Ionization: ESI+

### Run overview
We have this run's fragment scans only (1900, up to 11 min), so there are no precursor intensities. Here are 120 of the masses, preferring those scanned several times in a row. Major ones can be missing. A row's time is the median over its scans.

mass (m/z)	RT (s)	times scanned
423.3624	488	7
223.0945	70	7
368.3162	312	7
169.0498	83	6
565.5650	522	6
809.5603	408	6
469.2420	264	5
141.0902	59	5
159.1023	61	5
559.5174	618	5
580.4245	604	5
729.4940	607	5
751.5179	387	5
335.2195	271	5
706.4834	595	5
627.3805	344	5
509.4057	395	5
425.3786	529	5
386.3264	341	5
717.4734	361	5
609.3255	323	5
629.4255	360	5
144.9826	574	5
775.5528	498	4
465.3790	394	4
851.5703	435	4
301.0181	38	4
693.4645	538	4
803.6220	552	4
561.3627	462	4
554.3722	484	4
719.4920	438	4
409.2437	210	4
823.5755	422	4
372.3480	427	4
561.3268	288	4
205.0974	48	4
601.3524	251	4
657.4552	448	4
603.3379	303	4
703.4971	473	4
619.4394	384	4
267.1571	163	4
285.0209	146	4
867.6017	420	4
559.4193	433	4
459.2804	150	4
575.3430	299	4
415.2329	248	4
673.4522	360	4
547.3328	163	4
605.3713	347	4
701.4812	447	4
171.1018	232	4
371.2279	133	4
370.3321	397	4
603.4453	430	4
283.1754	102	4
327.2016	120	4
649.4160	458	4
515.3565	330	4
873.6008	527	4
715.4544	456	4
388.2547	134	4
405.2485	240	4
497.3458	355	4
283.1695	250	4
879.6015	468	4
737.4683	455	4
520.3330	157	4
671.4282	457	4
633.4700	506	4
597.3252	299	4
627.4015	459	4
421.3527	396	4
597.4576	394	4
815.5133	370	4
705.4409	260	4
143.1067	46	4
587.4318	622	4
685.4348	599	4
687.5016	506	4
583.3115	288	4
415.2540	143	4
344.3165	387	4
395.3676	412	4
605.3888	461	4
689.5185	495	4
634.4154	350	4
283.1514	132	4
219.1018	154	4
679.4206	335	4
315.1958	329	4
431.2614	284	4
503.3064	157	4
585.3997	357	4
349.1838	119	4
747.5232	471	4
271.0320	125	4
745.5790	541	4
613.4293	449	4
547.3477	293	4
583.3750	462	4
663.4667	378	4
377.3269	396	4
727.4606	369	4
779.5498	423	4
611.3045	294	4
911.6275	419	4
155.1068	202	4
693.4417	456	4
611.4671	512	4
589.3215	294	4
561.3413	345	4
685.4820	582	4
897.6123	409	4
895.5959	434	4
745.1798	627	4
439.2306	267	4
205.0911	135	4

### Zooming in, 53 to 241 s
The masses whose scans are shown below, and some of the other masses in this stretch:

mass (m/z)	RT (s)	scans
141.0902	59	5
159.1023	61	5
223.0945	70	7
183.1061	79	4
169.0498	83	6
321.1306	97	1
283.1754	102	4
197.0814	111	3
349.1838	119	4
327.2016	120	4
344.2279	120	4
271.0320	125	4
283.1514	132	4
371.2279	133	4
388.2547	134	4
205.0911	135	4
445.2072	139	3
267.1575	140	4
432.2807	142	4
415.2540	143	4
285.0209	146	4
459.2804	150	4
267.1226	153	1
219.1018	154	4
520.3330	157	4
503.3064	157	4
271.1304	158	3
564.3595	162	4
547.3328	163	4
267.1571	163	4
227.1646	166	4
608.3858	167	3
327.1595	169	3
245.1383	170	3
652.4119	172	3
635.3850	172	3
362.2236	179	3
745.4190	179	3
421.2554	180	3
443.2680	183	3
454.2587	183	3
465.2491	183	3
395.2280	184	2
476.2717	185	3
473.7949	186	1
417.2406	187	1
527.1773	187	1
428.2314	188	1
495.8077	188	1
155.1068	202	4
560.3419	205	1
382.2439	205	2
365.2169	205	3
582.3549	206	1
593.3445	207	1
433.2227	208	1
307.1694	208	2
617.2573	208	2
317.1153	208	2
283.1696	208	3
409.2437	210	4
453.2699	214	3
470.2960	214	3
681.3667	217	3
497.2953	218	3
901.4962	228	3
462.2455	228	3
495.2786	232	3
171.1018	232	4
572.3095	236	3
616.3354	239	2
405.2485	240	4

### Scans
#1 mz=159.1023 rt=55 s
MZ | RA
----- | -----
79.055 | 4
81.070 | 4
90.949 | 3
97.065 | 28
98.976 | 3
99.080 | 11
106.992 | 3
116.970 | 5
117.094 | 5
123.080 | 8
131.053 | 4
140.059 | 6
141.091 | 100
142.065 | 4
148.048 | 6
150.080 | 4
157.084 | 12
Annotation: Likely formula C8H14O3 ([M+H]+, ion C8H15O3+). (p = 0.95).
Assigned peaks: 141.091 C8H13O2+ loss of H2O | 123.080 C8H11O+ loss of 2 H2O | 99.080 C6H11O+ loss of C2H4O2 | 97.065 C6H9O+ loss of C2H6O2
Ranked candidates for C8H14O3 [M+H]+: 7-keto-n-caprylic acid, CC(=O)CCCCCC(=O)O: 10% | not listed: 90%

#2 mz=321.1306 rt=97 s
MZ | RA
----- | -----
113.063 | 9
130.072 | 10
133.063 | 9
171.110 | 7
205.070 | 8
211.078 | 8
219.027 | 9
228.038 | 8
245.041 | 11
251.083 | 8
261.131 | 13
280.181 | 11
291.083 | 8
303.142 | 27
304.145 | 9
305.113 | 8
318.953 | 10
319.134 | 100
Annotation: Ion formula probably C12H26KO7+. Another ion of the same compound would help confirm this. Much of the strong signal is not assigned to this ion.

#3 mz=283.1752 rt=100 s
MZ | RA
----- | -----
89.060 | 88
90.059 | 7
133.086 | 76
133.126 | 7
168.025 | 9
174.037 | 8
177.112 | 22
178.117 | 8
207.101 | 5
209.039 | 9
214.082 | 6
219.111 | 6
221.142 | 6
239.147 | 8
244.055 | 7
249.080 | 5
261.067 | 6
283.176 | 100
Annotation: [M+H]+ of C12H26O7; best candidate, uncertain: Hexaethylene glycol, OCCOCCOCCOCCOCCOCCO. A better scan would help confirm this. (p = 0.57).
Assigned peaks: 283.176 C12H27O7+ precursor | 177.112 C8H17O4+ | 133.086 C6H13O3+ | 89.060 C4H9O2+
Ranked candidates for C12H26O7 [M+H]+: Hexaethylene glycol, OCCOCCOCCOCCOCCOCCO: 57% | not listed: 43%

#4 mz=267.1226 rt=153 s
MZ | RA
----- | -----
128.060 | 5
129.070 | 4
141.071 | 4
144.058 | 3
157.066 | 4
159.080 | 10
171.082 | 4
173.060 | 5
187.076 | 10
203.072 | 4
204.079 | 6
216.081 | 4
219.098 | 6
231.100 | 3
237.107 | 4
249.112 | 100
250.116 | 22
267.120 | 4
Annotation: Likely formula C14H18O5 ([M+H]+, ion C14H19O5+). (p = 0.92).
Assigned peaks: 249.112 C14H17O4+ loss of H2O | 187.076 C12H11O2+ | 173.060 C11H9O2+ | 159.080 C11H11O+ | 141.071 C11H9+ | 129.070 C10H9+

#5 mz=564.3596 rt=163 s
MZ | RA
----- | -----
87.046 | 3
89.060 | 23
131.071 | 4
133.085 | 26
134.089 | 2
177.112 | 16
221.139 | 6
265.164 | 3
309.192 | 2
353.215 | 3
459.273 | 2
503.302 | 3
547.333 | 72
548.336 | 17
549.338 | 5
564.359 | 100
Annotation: C24H50O13, [M+NH4]+: dodecaethylene glycol or an isomer (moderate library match). OCCOCCOCCOCCOCCOCCOCCOCCOCCOCCOCCOCCO.
Assigned peaks: 564.359 C24H54NO13+ precursor | 547.333 C24H51O13+ loss of NH3 | 309.192 C14H29O7+ | 265.164 C12H25O6+ | 221.139 C10H21O5+ | 177.112 C8H17O4+ | 133.085 C6H13O3+ | 131.071 C6H11O3+ | 89.060 C4H9O2+

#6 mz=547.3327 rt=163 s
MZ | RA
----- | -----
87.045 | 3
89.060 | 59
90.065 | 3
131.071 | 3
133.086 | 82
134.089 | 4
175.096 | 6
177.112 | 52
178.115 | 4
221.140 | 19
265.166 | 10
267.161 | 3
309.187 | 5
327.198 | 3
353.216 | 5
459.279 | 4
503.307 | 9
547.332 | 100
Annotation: Elutes with scan 5, and together they fit one molecule, C24H50O13, as [M+NH4]+ there and [M+H]+ here. So this ion is probably C24H51O13+.
Assigned peaks: 547.332 C24H51O13+ precursor | 503.307 C22H47O12+ loss of C2H4O | 459.279 C20H43O11+ loss of C4H8O2 | 265.166 C12H25O6+ | 177.112 C8H17O4+ | 175.096 C8H15O4+ | 133.086 C6H13O3+ | 89.060 C4H9O2+ | 87.045 C4H7O2+

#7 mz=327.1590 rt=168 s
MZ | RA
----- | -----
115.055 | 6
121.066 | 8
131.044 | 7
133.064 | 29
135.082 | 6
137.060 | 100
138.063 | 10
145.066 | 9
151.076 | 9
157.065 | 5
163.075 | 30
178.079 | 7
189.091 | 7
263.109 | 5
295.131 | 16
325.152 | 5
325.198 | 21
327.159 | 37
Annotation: Ion formula C20H23O4+; adduct and structure open. (p = 1.00).
Assigned peaks: 327.159 C20H23O4+ precursor | 189.091 C12H13O2+ | 163.075 C10H11O2+ | 157.065 C11H9O+ | 151.076 C9H11O2+ | 145.066 C10H9O+ | 137.060 C8H9O2+ | 133.064 C9H9O+ | 121.066 C8H9O+ | 115.055 C9H7+

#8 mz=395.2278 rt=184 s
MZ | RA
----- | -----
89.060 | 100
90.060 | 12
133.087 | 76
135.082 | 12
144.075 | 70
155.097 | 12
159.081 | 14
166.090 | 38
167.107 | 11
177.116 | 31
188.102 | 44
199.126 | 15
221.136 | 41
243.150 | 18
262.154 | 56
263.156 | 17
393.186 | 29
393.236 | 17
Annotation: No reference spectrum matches. No confident formula. Fragments with one fitting formula: 133.087 C6H13O3+, 89.060 C4H9O2+. Often a marker: 133.087 (polyethylene glycol unit), 89.060 (polyethylene glycol unit); isomers are possible.

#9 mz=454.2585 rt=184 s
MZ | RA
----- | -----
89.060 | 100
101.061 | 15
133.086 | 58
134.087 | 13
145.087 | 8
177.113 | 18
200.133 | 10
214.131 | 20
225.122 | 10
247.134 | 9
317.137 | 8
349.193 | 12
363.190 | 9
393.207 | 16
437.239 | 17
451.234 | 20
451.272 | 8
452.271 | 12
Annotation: Ion formula probably C27H36NO5+. (p = 0.59).
Assigned peaks: 393.207 C25H29O4+ loss of C2H7NO | 247.134 C15H19O3+ | 101.061 C5H9O2+

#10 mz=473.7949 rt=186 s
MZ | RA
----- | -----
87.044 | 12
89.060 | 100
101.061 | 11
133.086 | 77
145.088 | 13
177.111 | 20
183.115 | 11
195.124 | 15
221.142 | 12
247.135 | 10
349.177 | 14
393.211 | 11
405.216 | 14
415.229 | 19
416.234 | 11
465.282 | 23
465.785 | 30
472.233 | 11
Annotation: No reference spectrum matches. No confident formula. Fragments with one fitting formula: 133.086 C6H13O3+, 89.060 C4H9O2+, 87.044 C4H7O2+. Often a marker: 133.086 (polyethylene glycol unit), 89.060 (polyethylene glycol unit); isomers are possible.

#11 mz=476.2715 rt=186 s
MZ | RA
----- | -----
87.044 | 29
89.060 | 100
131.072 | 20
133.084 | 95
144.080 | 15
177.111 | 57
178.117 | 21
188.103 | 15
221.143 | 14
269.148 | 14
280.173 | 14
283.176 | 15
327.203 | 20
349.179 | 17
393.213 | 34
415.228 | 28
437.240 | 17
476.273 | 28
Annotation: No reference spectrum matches. No confident formula. Fragments with one fitting formula: 89.060 C4H9O2+, 87.044 C4H7O2+. Often a marker: 89.060 (polyethylene glycol unit); isomers are possible.

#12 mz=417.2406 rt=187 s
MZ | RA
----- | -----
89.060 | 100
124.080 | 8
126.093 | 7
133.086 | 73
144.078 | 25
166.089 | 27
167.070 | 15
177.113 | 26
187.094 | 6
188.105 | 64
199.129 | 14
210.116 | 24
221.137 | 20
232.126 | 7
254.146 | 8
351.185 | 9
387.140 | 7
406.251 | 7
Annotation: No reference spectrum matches. No confident formula. Fragments with one fitting formula: 133.086 C6H13O3+, 89.060 C4H9O2+. Often a marker: 133.086 (polyethylene glycol unit), 89.060 (polyethylene glycol unit); isomers are possible.

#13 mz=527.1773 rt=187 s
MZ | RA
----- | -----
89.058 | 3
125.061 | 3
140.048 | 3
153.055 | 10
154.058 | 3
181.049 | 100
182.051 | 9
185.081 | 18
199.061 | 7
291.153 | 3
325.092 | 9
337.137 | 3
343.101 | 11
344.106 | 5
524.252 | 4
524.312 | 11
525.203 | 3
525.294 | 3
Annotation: Tentatively COc1cc(C(=O)OCC2OC(Oc3cc(OC)c(OC)c(OC)c3)C(O)C(O)C2O)cc(OC)c1O or a related isomer (C24H30O13, [M+H]+). (p = 0.52).
Assigned peaks: 325.092 C15H17O8+ | 185.081 C9H13O4+ | 181.049 C9H9O4+ | 153.055 C8H9O3+
Ranked candidates for C24H30O13 [M+H]+: COc1cc(C(=O)OCC2OC(Oc3cc(OC)c(OC)c(OC)c3)C(O)C(O)C2O)cc(OC)c1O: 12% | COc1cc(OC)c(OC2OC(COC(=O)c3cc(OC)c(O)c(OC)c3)C(O)C(O)C2O)c(OC)c1 (in silico): 4% | not listed: 84%

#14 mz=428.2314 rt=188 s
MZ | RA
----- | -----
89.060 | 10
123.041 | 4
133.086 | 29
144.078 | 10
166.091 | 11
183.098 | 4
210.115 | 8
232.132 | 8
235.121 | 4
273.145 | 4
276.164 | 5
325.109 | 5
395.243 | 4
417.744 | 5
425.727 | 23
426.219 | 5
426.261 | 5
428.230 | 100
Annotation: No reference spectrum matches. No confident formula. Fragments with one fitting formula: 133.086 C6H13O3+, 89.060 C4H9O2+. Often a marker: 133.086 (polyethylene glycol unit), 89.060 (polyethylene glycol unit); isomers are possible.

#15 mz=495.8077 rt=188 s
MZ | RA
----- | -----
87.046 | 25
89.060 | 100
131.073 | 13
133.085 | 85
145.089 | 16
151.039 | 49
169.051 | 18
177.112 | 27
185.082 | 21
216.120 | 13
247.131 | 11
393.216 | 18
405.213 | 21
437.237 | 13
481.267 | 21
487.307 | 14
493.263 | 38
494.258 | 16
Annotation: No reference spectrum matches. No confident formula. Fragments with one fitting formula: 169.051 C9H5N4+, 89.060 C4H9O2+. Often a marker: 89.060 (polyethylene glycol unit); isomers are possible.

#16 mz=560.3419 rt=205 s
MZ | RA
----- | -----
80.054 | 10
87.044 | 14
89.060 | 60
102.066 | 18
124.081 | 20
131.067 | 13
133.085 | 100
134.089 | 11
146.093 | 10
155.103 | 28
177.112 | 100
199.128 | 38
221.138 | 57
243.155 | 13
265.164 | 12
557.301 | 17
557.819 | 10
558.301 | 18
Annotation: Ion formula probably C28H50NO10+. A better scan would help confirm this. (p = 0.87).
Assigned peaks: 265.164 C12H25O6+ | 221.138 C10H21O5+ | 177.112 C8H17O4+ | 133.085 C6H13O3+ | 89.060 C4H9O2+ | 87.044 C4H7O2+

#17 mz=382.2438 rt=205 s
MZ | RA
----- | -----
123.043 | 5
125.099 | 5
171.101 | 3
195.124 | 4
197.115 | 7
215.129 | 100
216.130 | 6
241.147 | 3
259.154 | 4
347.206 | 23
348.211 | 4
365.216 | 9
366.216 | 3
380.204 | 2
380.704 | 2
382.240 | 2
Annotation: Likely formula C17H32O8 ([M+NH4]+, ion C17H36NO8+). Much of the strong signal is not assigned to this ion.

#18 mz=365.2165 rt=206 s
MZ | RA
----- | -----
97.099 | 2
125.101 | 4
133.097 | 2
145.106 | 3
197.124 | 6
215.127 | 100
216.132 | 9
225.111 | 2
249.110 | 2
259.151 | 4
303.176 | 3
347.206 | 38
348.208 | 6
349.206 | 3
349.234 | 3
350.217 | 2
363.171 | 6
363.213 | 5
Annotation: Elutes with scan 17, and the two masses fit one molecule, C17H32O8, as [M+NH4]+ there and [M+H]+ here. So this ion is probably C17H33O8+.
Assigned peaks: 347.206 C17H31O7+ loss of H2O | 215.127 C11H19O4+

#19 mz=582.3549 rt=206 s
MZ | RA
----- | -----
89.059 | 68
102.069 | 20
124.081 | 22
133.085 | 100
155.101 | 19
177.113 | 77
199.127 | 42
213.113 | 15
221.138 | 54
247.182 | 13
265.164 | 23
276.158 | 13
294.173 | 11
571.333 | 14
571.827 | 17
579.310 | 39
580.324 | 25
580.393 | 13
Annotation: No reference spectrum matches. No confident formula. Fragments with one fitting formula: 89.059 C4H9O2+. Often a marker: 89.059 (polyethylene glycol unit); isomers are possible.

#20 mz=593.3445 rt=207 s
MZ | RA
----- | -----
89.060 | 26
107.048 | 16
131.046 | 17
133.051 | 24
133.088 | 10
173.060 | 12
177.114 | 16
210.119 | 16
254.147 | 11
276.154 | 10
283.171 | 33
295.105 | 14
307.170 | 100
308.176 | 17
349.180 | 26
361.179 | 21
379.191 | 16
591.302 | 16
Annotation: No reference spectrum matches. No confident formula. Fragments with one fitting formula: 133.051 C6H5N4+, 89.060 C4H9O2+. Often a marker: 89.060 (polyethylene glycol unit); isomers are possible.

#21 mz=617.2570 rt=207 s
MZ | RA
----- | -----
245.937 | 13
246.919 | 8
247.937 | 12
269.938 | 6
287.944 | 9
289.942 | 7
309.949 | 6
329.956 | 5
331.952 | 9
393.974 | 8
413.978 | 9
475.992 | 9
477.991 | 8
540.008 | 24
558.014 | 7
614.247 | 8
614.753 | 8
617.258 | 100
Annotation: Ion formula probably C30H42NaO12+. A better scan would help confirm this.

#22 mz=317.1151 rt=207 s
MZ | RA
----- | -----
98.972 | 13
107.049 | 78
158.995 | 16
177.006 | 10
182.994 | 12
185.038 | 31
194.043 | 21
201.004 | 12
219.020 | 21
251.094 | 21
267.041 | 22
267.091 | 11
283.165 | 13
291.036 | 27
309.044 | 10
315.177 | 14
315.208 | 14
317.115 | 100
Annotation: Ion formula probably C19H18NaO3+. Another ion of the same compound would help confirm this.

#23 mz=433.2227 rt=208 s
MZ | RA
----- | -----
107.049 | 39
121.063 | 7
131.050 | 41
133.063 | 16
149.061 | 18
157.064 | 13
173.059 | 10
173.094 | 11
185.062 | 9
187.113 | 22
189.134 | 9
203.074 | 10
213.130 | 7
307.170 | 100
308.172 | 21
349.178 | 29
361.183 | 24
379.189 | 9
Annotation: Likely formula C24H32O7 ([M+H]+, ion C24H33O7+). A better scan would help confirm this. (p = 0.77).
Assigned peaks: 307.170 C21H23O2+ | 173.059 C11H9O2+ | 131.050 C9H7O+ | 107.049 C7H7O+

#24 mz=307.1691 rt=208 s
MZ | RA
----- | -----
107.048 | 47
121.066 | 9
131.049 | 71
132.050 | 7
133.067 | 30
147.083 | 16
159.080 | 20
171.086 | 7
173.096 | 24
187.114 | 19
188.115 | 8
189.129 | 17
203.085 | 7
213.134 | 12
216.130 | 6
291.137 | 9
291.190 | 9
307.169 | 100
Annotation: Ion formula C21H23O2+; adduct and structure open. May be an in-source fragment.

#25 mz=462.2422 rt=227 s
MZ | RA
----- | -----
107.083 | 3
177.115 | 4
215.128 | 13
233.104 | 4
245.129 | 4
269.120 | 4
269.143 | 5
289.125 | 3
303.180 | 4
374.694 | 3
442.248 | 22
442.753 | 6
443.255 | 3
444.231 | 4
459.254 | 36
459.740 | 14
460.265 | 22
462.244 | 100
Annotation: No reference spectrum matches. No confident formula. Mass differences fit H2O to 444.231.

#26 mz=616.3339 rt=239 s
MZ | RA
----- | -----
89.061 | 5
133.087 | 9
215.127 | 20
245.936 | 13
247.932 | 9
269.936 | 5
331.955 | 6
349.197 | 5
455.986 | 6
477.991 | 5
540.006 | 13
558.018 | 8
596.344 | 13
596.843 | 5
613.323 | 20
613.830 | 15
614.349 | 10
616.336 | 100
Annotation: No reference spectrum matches. No confident formula. Fragments with one fitting formula: 133.087 C6H13O3+, 89.061 C4H9O2+. Often a marker: 133.087 (polyethylene glycol unit), 89.061 (polyethylene glycol unit); isomers are possible.

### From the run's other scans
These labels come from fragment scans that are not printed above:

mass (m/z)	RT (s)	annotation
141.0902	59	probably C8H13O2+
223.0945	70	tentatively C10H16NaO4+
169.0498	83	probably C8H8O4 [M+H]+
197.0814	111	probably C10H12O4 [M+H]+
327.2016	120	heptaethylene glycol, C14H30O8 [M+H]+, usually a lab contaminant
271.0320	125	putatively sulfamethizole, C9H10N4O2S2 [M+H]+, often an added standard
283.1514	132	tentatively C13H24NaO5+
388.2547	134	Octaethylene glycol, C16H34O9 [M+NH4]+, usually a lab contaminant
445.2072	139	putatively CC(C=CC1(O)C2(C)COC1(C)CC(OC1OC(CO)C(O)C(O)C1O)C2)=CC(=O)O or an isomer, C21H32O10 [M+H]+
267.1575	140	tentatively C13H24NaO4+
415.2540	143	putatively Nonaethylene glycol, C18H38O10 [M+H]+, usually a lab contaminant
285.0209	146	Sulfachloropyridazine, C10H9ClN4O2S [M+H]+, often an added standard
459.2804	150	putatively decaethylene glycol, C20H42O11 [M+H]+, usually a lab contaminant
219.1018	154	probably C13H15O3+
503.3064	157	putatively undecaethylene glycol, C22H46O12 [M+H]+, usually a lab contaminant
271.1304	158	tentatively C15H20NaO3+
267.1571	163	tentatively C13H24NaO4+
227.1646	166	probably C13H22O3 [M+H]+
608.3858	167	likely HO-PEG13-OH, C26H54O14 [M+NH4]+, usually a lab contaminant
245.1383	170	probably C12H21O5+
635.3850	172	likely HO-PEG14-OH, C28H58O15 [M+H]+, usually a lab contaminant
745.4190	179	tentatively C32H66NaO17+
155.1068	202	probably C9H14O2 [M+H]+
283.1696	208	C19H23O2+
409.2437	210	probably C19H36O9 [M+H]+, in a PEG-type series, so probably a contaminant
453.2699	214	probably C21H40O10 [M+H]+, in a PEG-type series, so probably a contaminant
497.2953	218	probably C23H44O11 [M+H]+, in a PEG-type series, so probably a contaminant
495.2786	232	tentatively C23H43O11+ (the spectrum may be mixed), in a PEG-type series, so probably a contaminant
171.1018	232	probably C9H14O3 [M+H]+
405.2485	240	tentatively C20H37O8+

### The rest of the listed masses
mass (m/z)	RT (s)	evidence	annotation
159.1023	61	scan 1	probably C8H14O3 [M+H]+
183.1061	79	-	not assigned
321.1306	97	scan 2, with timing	probably [M+K]+ of the molecule that gives 283.1754 (tentatively Hexaethylene glycol), usually a lab contaminant
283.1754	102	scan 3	tentatively Hexaethylene glycol, C12H26O7 [M+H]+, usually a lab contaminant
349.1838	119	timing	probably [M+Na]+ of the molecule that gives 327.2016 (heptaethylene glycol), usually a lab contaminant
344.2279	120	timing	probably [M+NH4]+ of the molecule that gives 327.2016 (heptaethylene glycol), usually a lab contaminant
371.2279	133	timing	probably [M+H]+ of the molecule that gives 388.2547 (Octaethylene glycol), usually a lab contaminant
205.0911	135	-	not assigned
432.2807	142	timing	probably [M+NH4]+ of the molecule that gives 415.2540 (putatively Nonaethylene glycol), usually a lab contaminant
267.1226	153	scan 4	probably C14H18O5 [M+H]+
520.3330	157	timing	probably [M+NH4]+ of the molecule that gives 503.3064 (putatively undecaethylene glycol), usually a lab contaminant
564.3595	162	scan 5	tentatively dodecaethylene glycol or an isomer, C24H50O13 [M+NH4]+, usually a lab contaminant
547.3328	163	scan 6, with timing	probably [M+H]+ of the molecule that gives 564.3595 (tentatively dodecaethylene glycol or an isomer), usually a lab contaminant
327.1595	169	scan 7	C20H23O4+
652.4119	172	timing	probably [M+NH4]+ of the molecule that gives 635.3850 (likely HO-PEG14-OH), usually a lab contaminant
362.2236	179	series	likely a PEG-type polymer or detergent, one of a series 44.026 Da apart in neutral mass
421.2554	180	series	likely a PEG-type polymer or detergent, one of a series 44.026 Da apart in neutral mass
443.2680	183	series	likely a PEG-type polymer or detergent, one of a series 44.026 Da apart in neutral mass
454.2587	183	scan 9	tentatively C27H36NO5+, in a PEG-type series, so probably a contaminant
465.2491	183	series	likely a PEG-type polymer or detergent, one of a series 44.026 Da apart in neutral mass
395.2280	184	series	likely a PEG-type polymer or detergent, one of a series 44.026 Da apart in neutral mass
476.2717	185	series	likely a PEG-type polymer or detergent, one of a series 44.026 Da apart in neutral mass
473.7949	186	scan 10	not assigned
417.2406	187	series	likely a PEG-type polymer or detergent, one of a series 44.026 Da apart in neutral mass
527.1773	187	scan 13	tentatively COc1cc(C(=O)OCC2OC(Oc3cc(OC)c(OC)c(OC)c3)C(O)C(O)C2O)cc(OC)c1O or an isomer, C24H30O13 [M+H]+
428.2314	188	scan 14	not assigned
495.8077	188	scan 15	not assigned
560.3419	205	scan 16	tentatively C28H50NO10+, in a PEG-type series, so probably a contaminant
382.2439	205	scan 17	probably C17H32O8 [M+NH4]+ (the spectrum may be mixed), in a PEG-type series, so probably a contaminant
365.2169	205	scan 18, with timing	probably [M+H]+ of the molecule that gives 382.2439 (C17H32O8), in a PEG-type series, so probably a contaminant
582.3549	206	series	likely a PEG-type polymer or detergent, one of a series 44.026 Da apart in neutral mass
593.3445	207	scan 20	not assigned
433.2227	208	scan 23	probably C24H32O7 [M+H]+
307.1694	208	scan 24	probably C21H23O2+
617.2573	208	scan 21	tentatively C30H42NaO12+
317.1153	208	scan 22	tentatively C19H18NaO3+
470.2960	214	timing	probably [M+NH4]+ of the molecule that gives 453.2699 (C21H40O10), in a PEG-type series, so probably a contaminant
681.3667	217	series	likely a PEG-type polymer or detergent, one of a series 44.026 Da apart in neutral mass
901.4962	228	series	likely a PEG-type polymer or detergent, one of a series 44.026 Da apart in neutral mass
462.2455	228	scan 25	not assigned
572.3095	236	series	likely a PEG-type polymer or detergent, one of a series 44.026 Da apart in neutral mass
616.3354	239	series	likely a PEG-type polymer or detergent, one of a series 44.026 Da apart in neutral mass

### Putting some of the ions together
- At 102 s, 2 masses probably come from one molecule, tentatively Hexaethylene glycol (C12H26O7), usually a lab contaminant: 283.1754 [M+H]+ and 321.1306 [M+K]+.
- At 120 s, 3 masses probably come from one molecule, heptaethylene glycol (C14H30O8), usually a lab contaminant: 327.2016 [M+H]+, 349.1838 [M+Na]+ and 344.2279 [M+NH4]+.
- At 134 s, 2 masses probably come from one molecule, Octaethylene glycol (C16H34O9), usually a lab contaminant: 388.2547 [M+NH4]+ and 371.2279 [M+H]+.
- At 143 s, 2 masses probably come from one molecule, putatively Nonaethylene glycol (C18H38O10), usually a lab contaminant: 415.2540 [M+H]+ and 432.2807 [M+NH4]+.
- At 157 s, 2 masses probably come from one molecule, putatively undecaethylene glycol (C22H46O12), usually a lab contaminant: 503.3064 [M+H]+ and 520.3330 [M+NH4]+.
- At 162 s, 2 masses probably come from one molecule, tentatively dodecaethylene glycol or an isomer (C24H50O13), usually a lab contaminant: 564.3595 [M+NH4]+ and 547.3328 [M+H]+.
- At 172 s, 2 masses probably come from one molecule, likely HO-PEG14-OH (C28H58O15), usually a lab contaminant: 635.3850 [M+H]+ and 652.4119 [M+NH4]+.
- At 205 s, 2 masses probably come from one molecule, C17H32O8, in a PEG-type series, so probably a contaminant: 382.2439 [M+NH4]+ and 365.2169 [M+H]+.
- At 214 s, 2 masses probably come from one molecule, C21H40O10, in a PEG-type series, so probably a contaminant: 453.2699 [M+H]+ and 470.2960 [M+NH4]+.